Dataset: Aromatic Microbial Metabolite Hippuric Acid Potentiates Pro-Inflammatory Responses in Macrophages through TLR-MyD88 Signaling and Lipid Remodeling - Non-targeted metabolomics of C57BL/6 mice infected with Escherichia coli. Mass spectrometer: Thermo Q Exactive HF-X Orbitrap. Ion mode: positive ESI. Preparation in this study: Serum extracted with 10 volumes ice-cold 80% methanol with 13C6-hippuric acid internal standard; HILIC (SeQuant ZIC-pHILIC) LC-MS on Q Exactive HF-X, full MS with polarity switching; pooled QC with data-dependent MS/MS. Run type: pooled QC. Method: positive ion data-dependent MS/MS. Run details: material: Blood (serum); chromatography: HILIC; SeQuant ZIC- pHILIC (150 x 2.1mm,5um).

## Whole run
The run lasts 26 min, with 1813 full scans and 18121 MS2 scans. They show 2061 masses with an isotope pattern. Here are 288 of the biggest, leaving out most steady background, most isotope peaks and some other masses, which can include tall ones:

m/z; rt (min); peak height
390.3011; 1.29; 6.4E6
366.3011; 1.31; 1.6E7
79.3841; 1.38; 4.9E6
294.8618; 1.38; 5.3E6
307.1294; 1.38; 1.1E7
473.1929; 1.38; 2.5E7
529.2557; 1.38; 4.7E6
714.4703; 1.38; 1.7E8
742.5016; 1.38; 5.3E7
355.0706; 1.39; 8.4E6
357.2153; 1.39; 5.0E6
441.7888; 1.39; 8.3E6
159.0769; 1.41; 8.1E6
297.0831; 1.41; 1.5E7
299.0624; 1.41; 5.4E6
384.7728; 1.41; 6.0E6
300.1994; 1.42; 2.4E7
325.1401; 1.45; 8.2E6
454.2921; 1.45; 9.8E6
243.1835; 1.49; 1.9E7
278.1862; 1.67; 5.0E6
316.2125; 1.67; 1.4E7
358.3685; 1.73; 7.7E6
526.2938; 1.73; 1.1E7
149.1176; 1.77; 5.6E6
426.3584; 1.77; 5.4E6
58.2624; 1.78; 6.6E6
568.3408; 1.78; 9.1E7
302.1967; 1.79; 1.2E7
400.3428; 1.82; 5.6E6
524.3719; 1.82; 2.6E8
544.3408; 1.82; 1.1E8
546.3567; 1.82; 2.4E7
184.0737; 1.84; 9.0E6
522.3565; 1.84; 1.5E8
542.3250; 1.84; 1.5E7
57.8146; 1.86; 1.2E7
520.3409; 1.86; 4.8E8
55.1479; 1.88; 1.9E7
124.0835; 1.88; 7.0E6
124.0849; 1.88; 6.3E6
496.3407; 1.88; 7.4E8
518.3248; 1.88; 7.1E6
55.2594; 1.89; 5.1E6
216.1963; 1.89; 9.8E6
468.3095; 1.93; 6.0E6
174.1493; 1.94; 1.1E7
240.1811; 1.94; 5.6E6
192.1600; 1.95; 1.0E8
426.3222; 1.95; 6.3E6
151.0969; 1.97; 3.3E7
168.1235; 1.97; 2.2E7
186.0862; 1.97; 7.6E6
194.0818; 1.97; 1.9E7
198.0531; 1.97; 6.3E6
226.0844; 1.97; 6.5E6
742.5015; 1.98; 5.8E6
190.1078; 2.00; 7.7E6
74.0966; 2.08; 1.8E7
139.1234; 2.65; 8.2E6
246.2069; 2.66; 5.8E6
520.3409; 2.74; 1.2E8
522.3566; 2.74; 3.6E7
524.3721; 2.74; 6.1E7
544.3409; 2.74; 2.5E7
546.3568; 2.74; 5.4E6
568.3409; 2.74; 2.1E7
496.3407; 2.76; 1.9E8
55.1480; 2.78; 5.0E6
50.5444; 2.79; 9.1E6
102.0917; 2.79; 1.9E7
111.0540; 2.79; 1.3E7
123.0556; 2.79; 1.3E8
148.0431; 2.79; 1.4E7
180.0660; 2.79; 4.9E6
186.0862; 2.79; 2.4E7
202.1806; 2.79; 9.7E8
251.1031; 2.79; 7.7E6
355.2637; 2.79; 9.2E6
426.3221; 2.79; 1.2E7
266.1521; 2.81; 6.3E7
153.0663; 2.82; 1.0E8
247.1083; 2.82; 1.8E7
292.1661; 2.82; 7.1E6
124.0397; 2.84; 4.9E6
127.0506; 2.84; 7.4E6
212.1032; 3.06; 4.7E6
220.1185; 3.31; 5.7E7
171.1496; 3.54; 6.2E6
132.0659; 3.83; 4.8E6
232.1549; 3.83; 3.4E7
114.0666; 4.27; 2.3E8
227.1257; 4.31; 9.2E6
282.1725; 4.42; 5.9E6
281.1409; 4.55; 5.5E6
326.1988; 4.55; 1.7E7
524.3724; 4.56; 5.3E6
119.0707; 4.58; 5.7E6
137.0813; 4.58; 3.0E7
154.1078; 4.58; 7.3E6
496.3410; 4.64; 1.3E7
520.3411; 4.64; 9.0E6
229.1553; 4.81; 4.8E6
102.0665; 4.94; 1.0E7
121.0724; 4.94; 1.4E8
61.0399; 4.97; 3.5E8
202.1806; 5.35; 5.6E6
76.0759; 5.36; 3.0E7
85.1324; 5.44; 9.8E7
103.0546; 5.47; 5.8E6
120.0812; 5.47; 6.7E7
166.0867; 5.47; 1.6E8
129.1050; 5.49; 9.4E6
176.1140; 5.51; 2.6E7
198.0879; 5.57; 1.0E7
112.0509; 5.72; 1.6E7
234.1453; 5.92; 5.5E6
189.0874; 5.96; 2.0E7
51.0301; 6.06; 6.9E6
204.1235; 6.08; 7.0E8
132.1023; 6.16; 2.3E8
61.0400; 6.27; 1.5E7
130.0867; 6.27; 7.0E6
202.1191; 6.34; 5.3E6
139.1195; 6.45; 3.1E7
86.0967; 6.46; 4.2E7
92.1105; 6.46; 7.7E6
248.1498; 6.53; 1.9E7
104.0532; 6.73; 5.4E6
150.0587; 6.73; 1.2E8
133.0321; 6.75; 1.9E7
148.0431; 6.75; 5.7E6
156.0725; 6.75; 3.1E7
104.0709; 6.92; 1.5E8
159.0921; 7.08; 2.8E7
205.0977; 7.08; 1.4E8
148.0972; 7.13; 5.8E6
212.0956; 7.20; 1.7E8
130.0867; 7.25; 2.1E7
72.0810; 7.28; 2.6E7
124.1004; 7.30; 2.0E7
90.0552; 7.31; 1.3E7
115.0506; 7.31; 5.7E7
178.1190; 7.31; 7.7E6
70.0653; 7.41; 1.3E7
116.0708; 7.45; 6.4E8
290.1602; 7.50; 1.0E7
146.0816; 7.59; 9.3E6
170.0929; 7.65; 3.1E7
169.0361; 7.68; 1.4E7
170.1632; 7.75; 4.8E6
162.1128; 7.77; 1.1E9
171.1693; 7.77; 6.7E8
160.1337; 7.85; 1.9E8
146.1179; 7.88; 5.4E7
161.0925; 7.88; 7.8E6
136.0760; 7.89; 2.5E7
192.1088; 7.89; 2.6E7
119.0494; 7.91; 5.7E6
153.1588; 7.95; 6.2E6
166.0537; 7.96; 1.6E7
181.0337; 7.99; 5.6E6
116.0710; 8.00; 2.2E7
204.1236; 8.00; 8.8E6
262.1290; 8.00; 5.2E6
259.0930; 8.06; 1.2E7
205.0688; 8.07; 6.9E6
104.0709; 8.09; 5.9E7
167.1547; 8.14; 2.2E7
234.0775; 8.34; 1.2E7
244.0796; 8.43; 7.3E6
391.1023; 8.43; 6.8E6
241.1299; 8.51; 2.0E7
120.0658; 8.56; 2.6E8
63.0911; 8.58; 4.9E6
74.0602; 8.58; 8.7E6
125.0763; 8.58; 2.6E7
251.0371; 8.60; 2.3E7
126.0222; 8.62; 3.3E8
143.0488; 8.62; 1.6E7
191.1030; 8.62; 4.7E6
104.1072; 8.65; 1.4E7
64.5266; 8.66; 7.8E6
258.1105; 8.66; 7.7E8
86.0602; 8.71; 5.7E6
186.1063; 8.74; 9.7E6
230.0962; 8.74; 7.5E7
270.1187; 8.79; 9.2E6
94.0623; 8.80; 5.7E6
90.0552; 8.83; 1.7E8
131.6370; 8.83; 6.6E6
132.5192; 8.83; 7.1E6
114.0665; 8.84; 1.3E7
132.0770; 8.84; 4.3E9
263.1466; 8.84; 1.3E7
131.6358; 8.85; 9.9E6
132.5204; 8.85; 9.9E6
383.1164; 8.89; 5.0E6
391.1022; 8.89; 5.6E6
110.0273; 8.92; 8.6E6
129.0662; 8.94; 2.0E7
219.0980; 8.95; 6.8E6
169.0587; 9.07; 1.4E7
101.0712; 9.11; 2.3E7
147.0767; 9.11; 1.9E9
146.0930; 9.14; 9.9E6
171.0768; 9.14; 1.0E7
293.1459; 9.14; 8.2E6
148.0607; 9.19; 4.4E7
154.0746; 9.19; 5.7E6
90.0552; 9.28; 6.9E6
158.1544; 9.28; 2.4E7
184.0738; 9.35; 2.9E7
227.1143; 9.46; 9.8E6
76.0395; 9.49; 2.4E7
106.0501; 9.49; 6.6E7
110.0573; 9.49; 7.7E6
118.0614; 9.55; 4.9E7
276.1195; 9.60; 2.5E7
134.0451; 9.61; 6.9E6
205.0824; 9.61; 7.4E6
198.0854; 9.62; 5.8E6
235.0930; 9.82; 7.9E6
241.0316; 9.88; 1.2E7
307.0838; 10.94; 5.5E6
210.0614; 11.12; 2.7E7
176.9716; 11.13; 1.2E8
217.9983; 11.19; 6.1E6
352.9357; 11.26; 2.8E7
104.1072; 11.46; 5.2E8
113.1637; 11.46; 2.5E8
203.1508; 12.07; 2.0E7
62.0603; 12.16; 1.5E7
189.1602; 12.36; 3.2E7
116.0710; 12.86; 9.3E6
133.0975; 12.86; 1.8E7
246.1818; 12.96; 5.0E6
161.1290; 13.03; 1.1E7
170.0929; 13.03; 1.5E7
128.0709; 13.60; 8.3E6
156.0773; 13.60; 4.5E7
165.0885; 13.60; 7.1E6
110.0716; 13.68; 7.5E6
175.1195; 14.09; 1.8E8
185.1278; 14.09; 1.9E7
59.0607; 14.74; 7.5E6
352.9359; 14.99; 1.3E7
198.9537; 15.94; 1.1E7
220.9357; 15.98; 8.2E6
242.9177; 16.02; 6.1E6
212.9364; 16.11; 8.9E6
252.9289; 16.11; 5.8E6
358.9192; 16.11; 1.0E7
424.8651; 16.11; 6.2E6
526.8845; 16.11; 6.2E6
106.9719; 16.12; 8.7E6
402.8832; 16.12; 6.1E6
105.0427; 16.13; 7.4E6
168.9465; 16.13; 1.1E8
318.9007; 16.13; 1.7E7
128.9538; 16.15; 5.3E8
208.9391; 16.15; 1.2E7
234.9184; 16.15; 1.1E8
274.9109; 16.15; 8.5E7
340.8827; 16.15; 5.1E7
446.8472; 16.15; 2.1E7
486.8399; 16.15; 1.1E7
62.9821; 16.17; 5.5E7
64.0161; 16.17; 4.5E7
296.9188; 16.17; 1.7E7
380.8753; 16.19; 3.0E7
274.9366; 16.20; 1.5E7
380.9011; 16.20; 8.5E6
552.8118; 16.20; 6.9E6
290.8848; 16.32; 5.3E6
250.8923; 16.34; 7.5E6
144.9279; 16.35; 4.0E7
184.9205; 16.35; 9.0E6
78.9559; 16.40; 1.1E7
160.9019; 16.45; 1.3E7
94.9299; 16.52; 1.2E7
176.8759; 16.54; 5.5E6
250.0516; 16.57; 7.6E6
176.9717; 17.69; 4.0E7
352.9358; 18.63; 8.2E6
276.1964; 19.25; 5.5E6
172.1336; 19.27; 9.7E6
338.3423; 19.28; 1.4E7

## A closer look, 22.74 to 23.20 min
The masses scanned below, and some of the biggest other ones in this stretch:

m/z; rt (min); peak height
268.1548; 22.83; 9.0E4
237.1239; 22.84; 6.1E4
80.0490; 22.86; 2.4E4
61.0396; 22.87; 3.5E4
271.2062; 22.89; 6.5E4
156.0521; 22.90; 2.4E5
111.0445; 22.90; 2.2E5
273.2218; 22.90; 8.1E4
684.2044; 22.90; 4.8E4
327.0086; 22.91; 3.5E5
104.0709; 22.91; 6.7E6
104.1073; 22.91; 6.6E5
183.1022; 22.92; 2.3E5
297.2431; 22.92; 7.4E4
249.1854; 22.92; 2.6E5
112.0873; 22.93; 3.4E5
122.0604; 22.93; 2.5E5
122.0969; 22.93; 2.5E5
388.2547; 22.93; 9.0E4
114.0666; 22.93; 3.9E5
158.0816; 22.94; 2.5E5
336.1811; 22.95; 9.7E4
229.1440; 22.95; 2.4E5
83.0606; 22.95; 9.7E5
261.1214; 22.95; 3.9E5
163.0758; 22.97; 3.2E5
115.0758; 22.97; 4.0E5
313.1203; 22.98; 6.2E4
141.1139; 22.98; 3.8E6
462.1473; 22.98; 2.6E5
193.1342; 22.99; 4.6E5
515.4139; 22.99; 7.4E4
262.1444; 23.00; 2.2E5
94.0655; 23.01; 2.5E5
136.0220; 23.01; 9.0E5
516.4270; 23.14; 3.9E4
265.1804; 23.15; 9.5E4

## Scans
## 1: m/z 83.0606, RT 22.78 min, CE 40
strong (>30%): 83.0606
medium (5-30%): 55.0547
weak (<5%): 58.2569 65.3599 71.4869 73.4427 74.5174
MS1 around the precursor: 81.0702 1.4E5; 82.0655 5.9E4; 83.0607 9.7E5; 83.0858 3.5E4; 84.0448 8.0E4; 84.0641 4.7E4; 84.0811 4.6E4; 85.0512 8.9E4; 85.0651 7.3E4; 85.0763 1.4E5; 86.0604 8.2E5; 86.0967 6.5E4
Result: The ion is C4H7N2+. This scan alone may not settle the call.

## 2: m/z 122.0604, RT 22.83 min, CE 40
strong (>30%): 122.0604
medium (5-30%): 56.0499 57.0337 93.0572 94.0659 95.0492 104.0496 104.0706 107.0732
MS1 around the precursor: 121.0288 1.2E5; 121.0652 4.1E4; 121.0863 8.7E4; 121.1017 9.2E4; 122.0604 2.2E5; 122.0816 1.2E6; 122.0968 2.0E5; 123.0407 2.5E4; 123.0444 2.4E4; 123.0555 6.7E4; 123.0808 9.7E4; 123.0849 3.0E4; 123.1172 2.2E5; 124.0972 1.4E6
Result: Likely formula C7H7NO ([M+H]+, ion C7H8NO+). (p = 0.84) The spectrum may be mixed.
Peaks:
  56.0499: C3H6N+ (loss of C4H2O)
  57.0337: C3H5O+ (loss of C4H3N)
  93.0572: C6H7N+•
  94.0659: C6H8N+ (loss of CO)
  95.0492: C6H7O+ (loss of HCN)
  104.0496: C7H6N+ (loss of H2O)
  122.0604: C7H8NO+ (precursor)
Ranked candidates:
  Benzamide, NC(=O)c1ccccc1 as [M+H]+: 0.20
  4-[amino(hydroxy)methyl]phenol, NC(O)c1ccc(O)cc1 as [M+H-H2O]+: 0.06
  other: 0.74

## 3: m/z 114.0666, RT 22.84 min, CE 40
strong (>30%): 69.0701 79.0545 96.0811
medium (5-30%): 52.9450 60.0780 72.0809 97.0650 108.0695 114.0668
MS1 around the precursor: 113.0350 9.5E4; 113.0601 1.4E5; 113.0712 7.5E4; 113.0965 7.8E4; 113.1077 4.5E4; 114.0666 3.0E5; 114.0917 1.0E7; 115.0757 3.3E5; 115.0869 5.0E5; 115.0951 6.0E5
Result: The ion is C4H8N3O+. This scan alone may not settle the call. The spectrum may be mixed.

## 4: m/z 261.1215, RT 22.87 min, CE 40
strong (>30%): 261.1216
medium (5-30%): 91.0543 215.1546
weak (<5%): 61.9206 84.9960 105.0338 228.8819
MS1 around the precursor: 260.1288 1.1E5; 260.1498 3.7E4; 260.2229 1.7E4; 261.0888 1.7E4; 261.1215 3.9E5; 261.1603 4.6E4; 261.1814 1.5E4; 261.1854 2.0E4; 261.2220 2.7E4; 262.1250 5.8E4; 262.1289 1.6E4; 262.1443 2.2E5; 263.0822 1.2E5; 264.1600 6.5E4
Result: Best ion formula, uncertain: C12H18N2NaO3+.

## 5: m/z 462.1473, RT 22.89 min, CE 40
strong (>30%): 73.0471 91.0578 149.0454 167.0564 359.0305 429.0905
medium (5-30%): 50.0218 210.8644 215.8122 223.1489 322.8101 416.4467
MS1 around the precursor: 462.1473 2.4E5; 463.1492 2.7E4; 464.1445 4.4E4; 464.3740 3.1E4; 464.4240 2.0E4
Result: Reads as siloxane background ion. (p = 0.95)

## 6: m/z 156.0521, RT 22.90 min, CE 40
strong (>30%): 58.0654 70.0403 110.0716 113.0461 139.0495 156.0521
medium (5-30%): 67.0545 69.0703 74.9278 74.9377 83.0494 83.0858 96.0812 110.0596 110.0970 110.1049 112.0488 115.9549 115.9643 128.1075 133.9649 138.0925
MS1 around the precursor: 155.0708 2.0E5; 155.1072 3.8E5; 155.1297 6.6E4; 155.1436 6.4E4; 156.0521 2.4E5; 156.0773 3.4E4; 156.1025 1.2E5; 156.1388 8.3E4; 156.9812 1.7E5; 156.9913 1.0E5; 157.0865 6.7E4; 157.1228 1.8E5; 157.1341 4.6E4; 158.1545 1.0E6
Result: Best ion formula, uncertain: C4H6N5O2+. This spectrum alone may not be enough to confirm it. The spectrum may be mixed.

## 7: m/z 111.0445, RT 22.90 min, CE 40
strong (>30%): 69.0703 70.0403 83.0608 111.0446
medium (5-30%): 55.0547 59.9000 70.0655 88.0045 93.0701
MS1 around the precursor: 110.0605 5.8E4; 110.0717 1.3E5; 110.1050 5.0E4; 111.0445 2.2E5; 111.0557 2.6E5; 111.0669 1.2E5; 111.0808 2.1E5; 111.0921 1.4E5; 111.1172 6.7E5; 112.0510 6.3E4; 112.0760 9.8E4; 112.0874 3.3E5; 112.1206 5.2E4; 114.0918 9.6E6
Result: Fragments with one fitting formula: 70.0403 C2H4N3+, 55.0547 C4H7+. No confident formula. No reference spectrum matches. The spectrum may be mixed.

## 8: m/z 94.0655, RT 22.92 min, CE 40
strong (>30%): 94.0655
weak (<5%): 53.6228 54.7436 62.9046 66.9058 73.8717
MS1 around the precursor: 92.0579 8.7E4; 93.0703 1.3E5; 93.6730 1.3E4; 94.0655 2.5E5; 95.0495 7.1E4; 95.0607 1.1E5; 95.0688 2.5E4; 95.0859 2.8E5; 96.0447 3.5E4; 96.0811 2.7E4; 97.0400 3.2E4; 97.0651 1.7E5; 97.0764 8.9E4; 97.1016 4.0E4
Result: Best ion formula, uncertain: C6H8N+. May be an in-source fragment.

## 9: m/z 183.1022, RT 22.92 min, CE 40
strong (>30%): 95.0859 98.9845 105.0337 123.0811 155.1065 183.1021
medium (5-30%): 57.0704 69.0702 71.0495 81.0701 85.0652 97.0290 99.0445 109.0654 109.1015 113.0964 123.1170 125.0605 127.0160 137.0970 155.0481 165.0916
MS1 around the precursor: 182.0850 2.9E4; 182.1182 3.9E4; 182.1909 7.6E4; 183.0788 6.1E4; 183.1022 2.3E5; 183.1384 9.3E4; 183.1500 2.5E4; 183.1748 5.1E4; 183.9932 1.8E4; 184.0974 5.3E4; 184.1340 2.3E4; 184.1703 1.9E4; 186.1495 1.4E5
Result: The ion is C10H15O3+. (p = 1.00) The spectrum may be mixed.
Peaks:
  57.0704: C4H9+
  69.0702: C5H9+
  71.0495: C4H7O+
  81.0701: C6H9+
  85.0652: C5H9O+ (loss of C5H6O2)
  95.0859: C7H11+ (loss of C3H4O3)
  97.0290: C5H5O2+ (loss of C5H10O)
  99.0445: C5H7O2+ (loss of C5H8O)
  105.0337: C7H5O+
  109.0654: C7H9O+ (loss of C3H6O2)
  109.1015: C8H13+ (loss of C2H2O3)
  113.0964: C7H13O+ (loss of C3H2O2)
  123.0811: C8H11O+ (loss of C2H4O2)
  125.0605: C7H9O2+ (loss of C3H6O)
  137.0970: C9H13O+ (loss of CH2O2)
  155.1065: C9H15O2+ (loss of CO)
  165.0916: C10H13O2+ (loss of H2O)
  183.1021: C10H15O3+ (precursor)

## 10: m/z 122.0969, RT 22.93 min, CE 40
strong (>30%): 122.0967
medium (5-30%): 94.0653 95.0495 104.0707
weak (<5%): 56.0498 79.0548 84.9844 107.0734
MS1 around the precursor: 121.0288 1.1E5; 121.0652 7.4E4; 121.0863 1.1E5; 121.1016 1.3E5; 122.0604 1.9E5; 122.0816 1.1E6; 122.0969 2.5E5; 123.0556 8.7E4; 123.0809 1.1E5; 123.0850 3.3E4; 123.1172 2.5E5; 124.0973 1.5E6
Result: Best ion formula, uncertain: C8H12N+. The spectrum may be mixed.

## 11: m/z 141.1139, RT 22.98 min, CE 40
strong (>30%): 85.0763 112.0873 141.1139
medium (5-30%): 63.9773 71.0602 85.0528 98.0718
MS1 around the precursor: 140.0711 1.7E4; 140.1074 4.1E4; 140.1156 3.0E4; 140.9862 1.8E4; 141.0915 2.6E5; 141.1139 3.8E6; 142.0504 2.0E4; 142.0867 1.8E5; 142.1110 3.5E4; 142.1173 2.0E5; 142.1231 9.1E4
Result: Likely Methenamine, C1N2CN3CN1CN(C2)C3 or a close isomer (C6H12N4, [M+H]+). (p = 0.88).
Peaks:
  71.0602: C3H7N2+ (loss of C3H6N2)
  85.0763: C4H9N2+ (loss of C2H4N2)
  98.0718: C4H8N3+ (loss of C2H5N)
  112.0873: C5H10N3+ (loss of CH3N)
  141.1139: C6H13N4+ (precursor)
Ranked candidates for C6H12N4 [M+H]+:
  Methenamine, C1N2CN3CN1CN(C2)C3: 0.44
  other: 0.56

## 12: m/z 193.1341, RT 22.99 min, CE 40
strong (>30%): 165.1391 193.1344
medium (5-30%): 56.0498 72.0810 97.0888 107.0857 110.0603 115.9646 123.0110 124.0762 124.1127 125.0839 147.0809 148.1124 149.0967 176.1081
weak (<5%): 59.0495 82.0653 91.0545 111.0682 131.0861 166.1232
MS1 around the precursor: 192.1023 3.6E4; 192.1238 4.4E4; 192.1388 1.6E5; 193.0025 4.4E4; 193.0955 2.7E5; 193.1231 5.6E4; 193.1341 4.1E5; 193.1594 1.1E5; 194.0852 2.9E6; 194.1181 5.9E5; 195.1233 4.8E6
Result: The ion is C11H17N2O+. (p = 0.94).
Peaks:
  56.0498: C3H6N+
  59.0495: C3H7O+
  72.0810: C4H10N+
  82.0653: C5H8N+
  91.0545: C7H7+
  107.0857: C8H11+ (loss of C3H6N2O)
  110.0603: C6H8NO+ (loss of C5H9N)
  124.0762: C7H10NO+ (loss of C4H7N)
  124.1127: C8H14N+ (loss of C3H3NO)
  131.0861: C10H11+ (loss of CH6N2O)
  147.0809: C10H11O+ (loss of CH6N2)
  148.1124: C10H14N+ (loss of CH3NO)
  149.0967: C10H13O+ (loss of CH4N2)
  165.1391: C10H17N2+ (loss of CO)
  166.1232: C10H16NO+ (loss of HCN)
  176.1081: C11H14NO+ (loss of NH3)
  193.1344: C11H17N2O+ (precursor)

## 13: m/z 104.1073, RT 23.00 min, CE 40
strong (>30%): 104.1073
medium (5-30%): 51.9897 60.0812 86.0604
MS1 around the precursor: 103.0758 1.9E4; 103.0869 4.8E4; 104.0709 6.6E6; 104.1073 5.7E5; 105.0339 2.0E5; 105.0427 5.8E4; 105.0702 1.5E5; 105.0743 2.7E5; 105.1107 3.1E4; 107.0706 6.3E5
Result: The ion is C5H14NO+. (p = 1.00).
Peaks:
  60.0812: C3H10N+ (loss of C2H4O)
  104.1073: C5H14NO+ (precursor)

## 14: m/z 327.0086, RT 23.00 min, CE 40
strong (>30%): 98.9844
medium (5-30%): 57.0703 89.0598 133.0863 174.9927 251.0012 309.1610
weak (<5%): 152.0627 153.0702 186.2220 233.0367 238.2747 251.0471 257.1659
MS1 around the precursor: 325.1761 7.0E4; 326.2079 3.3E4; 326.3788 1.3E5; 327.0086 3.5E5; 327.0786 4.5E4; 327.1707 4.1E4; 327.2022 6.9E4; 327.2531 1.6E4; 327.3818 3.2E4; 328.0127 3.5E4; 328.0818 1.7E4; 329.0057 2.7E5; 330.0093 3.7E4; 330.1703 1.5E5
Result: Best ion formula, uncertain: C9H19Cl3O4P+. (p = 0.88).
Peaks:
  57.0703: C4H9+

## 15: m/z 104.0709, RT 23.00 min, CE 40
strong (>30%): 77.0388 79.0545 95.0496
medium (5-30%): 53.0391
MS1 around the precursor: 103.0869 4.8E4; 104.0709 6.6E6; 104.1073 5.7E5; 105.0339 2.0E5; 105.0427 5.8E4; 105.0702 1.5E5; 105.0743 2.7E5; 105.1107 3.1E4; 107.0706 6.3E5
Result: Best ion formula, uncertain: C4H10NO2+. Much of the strong signal is not assigned to this ion.

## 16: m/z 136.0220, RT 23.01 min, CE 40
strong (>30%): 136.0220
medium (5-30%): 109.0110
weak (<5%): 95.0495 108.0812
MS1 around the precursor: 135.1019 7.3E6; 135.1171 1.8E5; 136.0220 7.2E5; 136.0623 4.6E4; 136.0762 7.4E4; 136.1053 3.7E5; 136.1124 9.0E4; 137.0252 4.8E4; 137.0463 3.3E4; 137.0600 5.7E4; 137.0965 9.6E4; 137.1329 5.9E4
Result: The ion is C7H6NS+. (p = 0.96).
Peaks:
  109.0110: C6H5S+ (loss of HCN)
  136.0220: C7H6NS+ (precursor)

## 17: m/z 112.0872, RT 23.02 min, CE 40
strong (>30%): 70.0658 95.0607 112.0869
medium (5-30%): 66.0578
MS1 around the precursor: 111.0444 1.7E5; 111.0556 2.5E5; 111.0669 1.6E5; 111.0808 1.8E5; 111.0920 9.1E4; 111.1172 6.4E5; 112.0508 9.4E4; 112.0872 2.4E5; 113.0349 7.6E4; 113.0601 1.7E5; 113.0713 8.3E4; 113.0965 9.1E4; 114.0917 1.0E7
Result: The ion is C5H10N3+. May be an in-source fragment. (p = 1.00).
Peaks:
  70.0658: C4H8N+ (loss of CH2N2)
  95.0607: C5H7N2+ (loss of NH3)
  112.0869: C5H10N3+ (precursor)

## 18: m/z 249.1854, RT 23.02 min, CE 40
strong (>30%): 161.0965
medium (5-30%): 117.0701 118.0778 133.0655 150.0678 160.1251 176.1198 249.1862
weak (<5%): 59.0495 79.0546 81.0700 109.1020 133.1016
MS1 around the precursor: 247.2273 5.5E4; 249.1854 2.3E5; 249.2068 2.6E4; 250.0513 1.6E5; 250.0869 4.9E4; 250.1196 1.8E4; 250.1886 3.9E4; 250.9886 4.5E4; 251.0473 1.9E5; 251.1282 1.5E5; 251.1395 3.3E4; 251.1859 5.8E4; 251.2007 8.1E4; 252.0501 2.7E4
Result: The ion is C16H25O2+. (p = 0.98).
Peaks:
  59.0495: C3H7O+
  117.0701: C9H9+
  118.0778: C9H10+•
  133.0655: C9H9O+
  133.1016: C10H13+
  150.0678: C9H10O2+•
  161.0965: C11H13O+ (loss of C5H12O)
  176.1198: C12H16O+•
  249.1862: C16H25O2+ (precursor)

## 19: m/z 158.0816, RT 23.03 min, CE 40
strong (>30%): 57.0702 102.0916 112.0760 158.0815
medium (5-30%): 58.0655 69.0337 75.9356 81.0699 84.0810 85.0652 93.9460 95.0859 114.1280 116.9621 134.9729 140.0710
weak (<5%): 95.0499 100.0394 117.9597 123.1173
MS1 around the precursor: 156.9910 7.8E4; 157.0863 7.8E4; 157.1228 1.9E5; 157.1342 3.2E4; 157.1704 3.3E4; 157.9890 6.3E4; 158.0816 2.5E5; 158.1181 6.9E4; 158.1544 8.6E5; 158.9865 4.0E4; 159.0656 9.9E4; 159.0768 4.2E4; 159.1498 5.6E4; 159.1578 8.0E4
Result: Likely formula C7H11NO3 ([M+H]+, ion C7H12NO3+). (p = 0.78) The spectrum may be mixed.
Peaks:
  57.0702: C4H9+
  58.0655: C3H8N+
  69.0337: C4H5O+ (loss of C3H7NO2)
  81.0699: C6H9+ (loss of CH3NO3)
  84.0810: C5H10N+ (loss of C2H2O3)
  85.0652: C5H9O+ (loss of C2H3NO2)
  100.0394: C4H6NO2+ (loss of C3H6O)
  102.0916: C5H12NO+ (loss of C2O2)
  112.0760: C6H10NO+ (loss of CH2O2)
  140.0710: C7H10NO2+ (loss of H2O)
  158.0815: C7H12NO3+ (precursor)

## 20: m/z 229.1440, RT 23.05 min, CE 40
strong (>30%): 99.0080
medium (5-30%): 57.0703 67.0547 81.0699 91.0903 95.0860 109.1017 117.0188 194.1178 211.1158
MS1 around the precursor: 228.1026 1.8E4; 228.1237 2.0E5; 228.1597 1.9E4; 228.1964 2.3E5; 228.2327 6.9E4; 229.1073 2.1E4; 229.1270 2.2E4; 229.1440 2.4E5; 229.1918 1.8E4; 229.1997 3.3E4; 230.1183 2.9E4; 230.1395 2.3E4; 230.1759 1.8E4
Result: Likely formula C12H20O4 ([M+H]+, ion C12H21O4+). (p = 0.97).
Peaks:
  57.0703: C4H9+
  67.0547: C5H7+
  81.0699: C6H9+
  95.0860: C7H11+
  99.0080: C4H3O3+
  109.1017: C8H13+
  117.0188: C4H5O4+
Ranked candidates for C12H20O4 [M+H]+:
  bis(2-methylpropyl) (E)-but-2-enedioate, CC(C)COC(=O)C=CC(=O)OCC(C)C: 0.19
  Dibutyl maleate, CCCCOC(=O)C=CC(=O)OCCCC: 0.10
  bis(2-methylpropyl) 2-methylidenepropanedioate, C=C(C(=O)OCC(C)C)C(=O)OCC(C)C: 0.04
  other: 0.67

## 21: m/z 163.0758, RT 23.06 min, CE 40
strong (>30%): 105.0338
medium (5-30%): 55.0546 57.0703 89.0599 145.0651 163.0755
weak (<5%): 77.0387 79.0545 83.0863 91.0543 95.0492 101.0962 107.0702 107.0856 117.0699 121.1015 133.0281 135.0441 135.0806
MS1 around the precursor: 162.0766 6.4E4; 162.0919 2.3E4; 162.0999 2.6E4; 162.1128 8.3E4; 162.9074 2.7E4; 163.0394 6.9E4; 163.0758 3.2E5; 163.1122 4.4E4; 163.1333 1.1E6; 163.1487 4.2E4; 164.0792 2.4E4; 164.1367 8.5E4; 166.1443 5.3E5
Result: The ion is C10H11O2+. (p = 1.00).
Peaks:
  55.0546: C4H7+
  95.0492: C6H7O+ (loss of C4H4O)
  105.0338: C7H5O+ (loss of C3H6O)
  107.0856: C8H11+ (loss of C2O2)
  145.0651: C10H9O+ (loss of H2O)
  163.0755: C10H11O2+ (precursor)
Ranked candidates for C10H10O2 [M+H]+:
  Benzoylacetone, CC(=O)CC(=O)c1ccccc1: 0.48
  Allyl benzoate, C=CCOC(=O)c1ccccc1: 0.10
  other: 0.42

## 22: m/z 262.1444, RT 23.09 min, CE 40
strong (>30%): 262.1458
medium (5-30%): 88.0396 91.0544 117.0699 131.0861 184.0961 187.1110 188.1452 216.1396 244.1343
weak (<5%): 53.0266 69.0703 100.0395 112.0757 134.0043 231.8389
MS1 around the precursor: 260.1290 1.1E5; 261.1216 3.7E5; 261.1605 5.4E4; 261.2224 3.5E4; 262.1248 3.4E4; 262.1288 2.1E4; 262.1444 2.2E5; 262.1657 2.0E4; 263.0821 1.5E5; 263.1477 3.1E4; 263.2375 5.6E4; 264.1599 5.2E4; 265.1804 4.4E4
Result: Likely formula C15H19NO3 ([M+H]+, ion C15H20NO3+). (p = 0.89).
Peaks:
  69.0703: C5H9+
  88.0396: C3H6NO2+
  91.0544: C7H7+
  100.0395: C4H6NO2+
  112.0757: C6H10NO+
  117.0699: C9H9+
  131.0861: C10H11+
  216.1396: C14H18NO+ (loss of CH2O2)
  244.1343: C15H18NO2+ (loss of H2O)
  262.1458: C15H20NO3+ (precursor)

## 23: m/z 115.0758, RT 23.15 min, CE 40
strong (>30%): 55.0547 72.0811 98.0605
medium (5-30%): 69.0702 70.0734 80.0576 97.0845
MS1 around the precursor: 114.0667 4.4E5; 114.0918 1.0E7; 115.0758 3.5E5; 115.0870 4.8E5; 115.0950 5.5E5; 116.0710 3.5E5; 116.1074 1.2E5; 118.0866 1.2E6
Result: Likely formula C6H10O2 ([M+H]+, ion C6H11O2+). The spectrum may be mixed.

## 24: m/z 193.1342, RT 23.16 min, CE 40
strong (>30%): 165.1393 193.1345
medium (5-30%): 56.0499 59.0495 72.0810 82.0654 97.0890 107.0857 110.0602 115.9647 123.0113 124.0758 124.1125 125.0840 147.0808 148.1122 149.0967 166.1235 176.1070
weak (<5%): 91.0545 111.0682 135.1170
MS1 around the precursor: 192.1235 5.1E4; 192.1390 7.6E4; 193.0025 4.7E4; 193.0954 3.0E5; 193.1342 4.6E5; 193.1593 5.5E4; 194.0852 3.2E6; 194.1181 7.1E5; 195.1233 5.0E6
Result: The ion is C11H17N2O+. (p = 0.94).
Peaks:
  56.0499: C3H6N+
  59.0495: C3H7O+
  72.0810: C4H10N+
  82.0654: C5H8N+
  91.0545: C7H7+
  107.0857: C8H11+ (loss of C3H6N2O)
  110.0602: C6H8NO+ (loss of C5H9N)
  124.0758: C7H10NO+ (loss of C4H7N)
  124.1125: C8H14N+ (loss of C3H3NO)
  135.1170: C10H15+ (loss of CH2N2O)
  147.0808: C10H11O+ (loss of CH6N2)
  148.1122: C10H14N+ (loss of CH3NO)
  149.0967: C10H13O+ (loss of CH4N2)
  165.1393: C10H17N2+ (loss of CO)
  166.1235: C10H16NO+ (loss of HCN)
  176.1070: C11H14NO+ (loss of NH3)
  193.1345: C11H17N2O+ (precursor)

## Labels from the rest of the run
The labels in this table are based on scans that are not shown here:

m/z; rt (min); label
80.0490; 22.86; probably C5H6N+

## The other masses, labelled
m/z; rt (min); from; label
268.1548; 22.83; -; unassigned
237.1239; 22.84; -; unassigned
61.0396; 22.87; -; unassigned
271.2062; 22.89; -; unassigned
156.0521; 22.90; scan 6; tentatively C4H6N5O2+ (the spectrum may be mixed)
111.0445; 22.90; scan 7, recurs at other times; unassigned (perhaps background, or a peak's tail)
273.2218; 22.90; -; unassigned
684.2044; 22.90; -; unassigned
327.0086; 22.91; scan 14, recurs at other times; tentatively C9H19Cl3O4P+ (perhaps background, or a peak's tail)
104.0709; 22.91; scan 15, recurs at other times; tentatively C4H10NO2+ (the spectrum may be mixed) (perhaps background, or a peak's tail)
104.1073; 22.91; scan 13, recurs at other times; C5H14NO+ (perhaps background, or a peak's tail)
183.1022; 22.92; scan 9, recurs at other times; C10H15O3+ (the spectrum may be mixed) (perhaps background, or a peak's tail)
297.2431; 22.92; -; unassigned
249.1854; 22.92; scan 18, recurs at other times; C16H25O2+ (perhaps background, or a peak's tail)
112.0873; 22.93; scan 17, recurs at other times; C5H10N3+ (perhaps background, or a peak's tail)
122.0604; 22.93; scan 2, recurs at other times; probably C7H7NO [M+H]+ (the spectrum may be mixed) (perhaps background, or a peak's tail)
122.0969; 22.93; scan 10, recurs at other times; tentatively C8H12N+ (the spectrum may be mixed) (perhaps background, or a peak's tail)
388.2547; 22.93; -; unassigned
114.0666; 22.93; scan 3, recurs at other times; probably C4H8N3O+ (the spectrum may be mixed) (perhaps background, or a peak's tail)
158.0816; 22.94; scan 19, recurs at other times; probably C7H11NO3 [M+H]+ (the spectrum may be mixed) (perhaps background, or a peak's tail)
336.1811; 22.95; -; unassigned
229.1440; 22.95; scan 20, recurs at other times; probably C12H20O4 [M+H]+ (perhaps background, or a peak's tail)
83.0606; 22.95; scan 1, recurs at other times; probably C4H7N2+ (perhaps background, or a peak's tail)
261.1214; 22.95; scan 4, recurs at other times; tentatively C12H18N2NaO3+ (perhaps background, or a peak's tail)
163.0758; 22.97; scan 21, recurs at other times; C10H11O2+ (perhaps background, or a peak's tail)
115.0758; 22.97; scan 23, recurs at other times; probably C6H10O2 [M+H]+ (the spectrum may be mixed) (perhaps background, or a peak's tail)
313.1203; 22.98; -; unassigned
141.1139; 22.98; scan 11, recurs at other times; likely Methenamine or an isomer, C6H12N4 [M+H]+, usually a lab contaminant (perhaps background, or a peak's tail)
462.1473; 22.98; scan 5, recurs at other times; probably a siloxane background ion (perhaps background, or a peak's tail)
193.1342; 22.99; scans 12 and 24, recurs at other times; C11H17N2O+ (perhaps background, or a peak's tail)
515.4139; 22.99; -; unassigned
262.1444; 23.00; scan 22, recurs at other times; probably C15H19NO3 [M+H]+ (perhaps background, or a peak's tail)
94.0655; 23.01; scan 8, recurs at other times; tentatively C6H8N+ (perhaps background, or a peak's tail)
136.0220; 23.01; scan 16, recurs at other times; C7H6NS+ (perhaps background, or a peak's tail)
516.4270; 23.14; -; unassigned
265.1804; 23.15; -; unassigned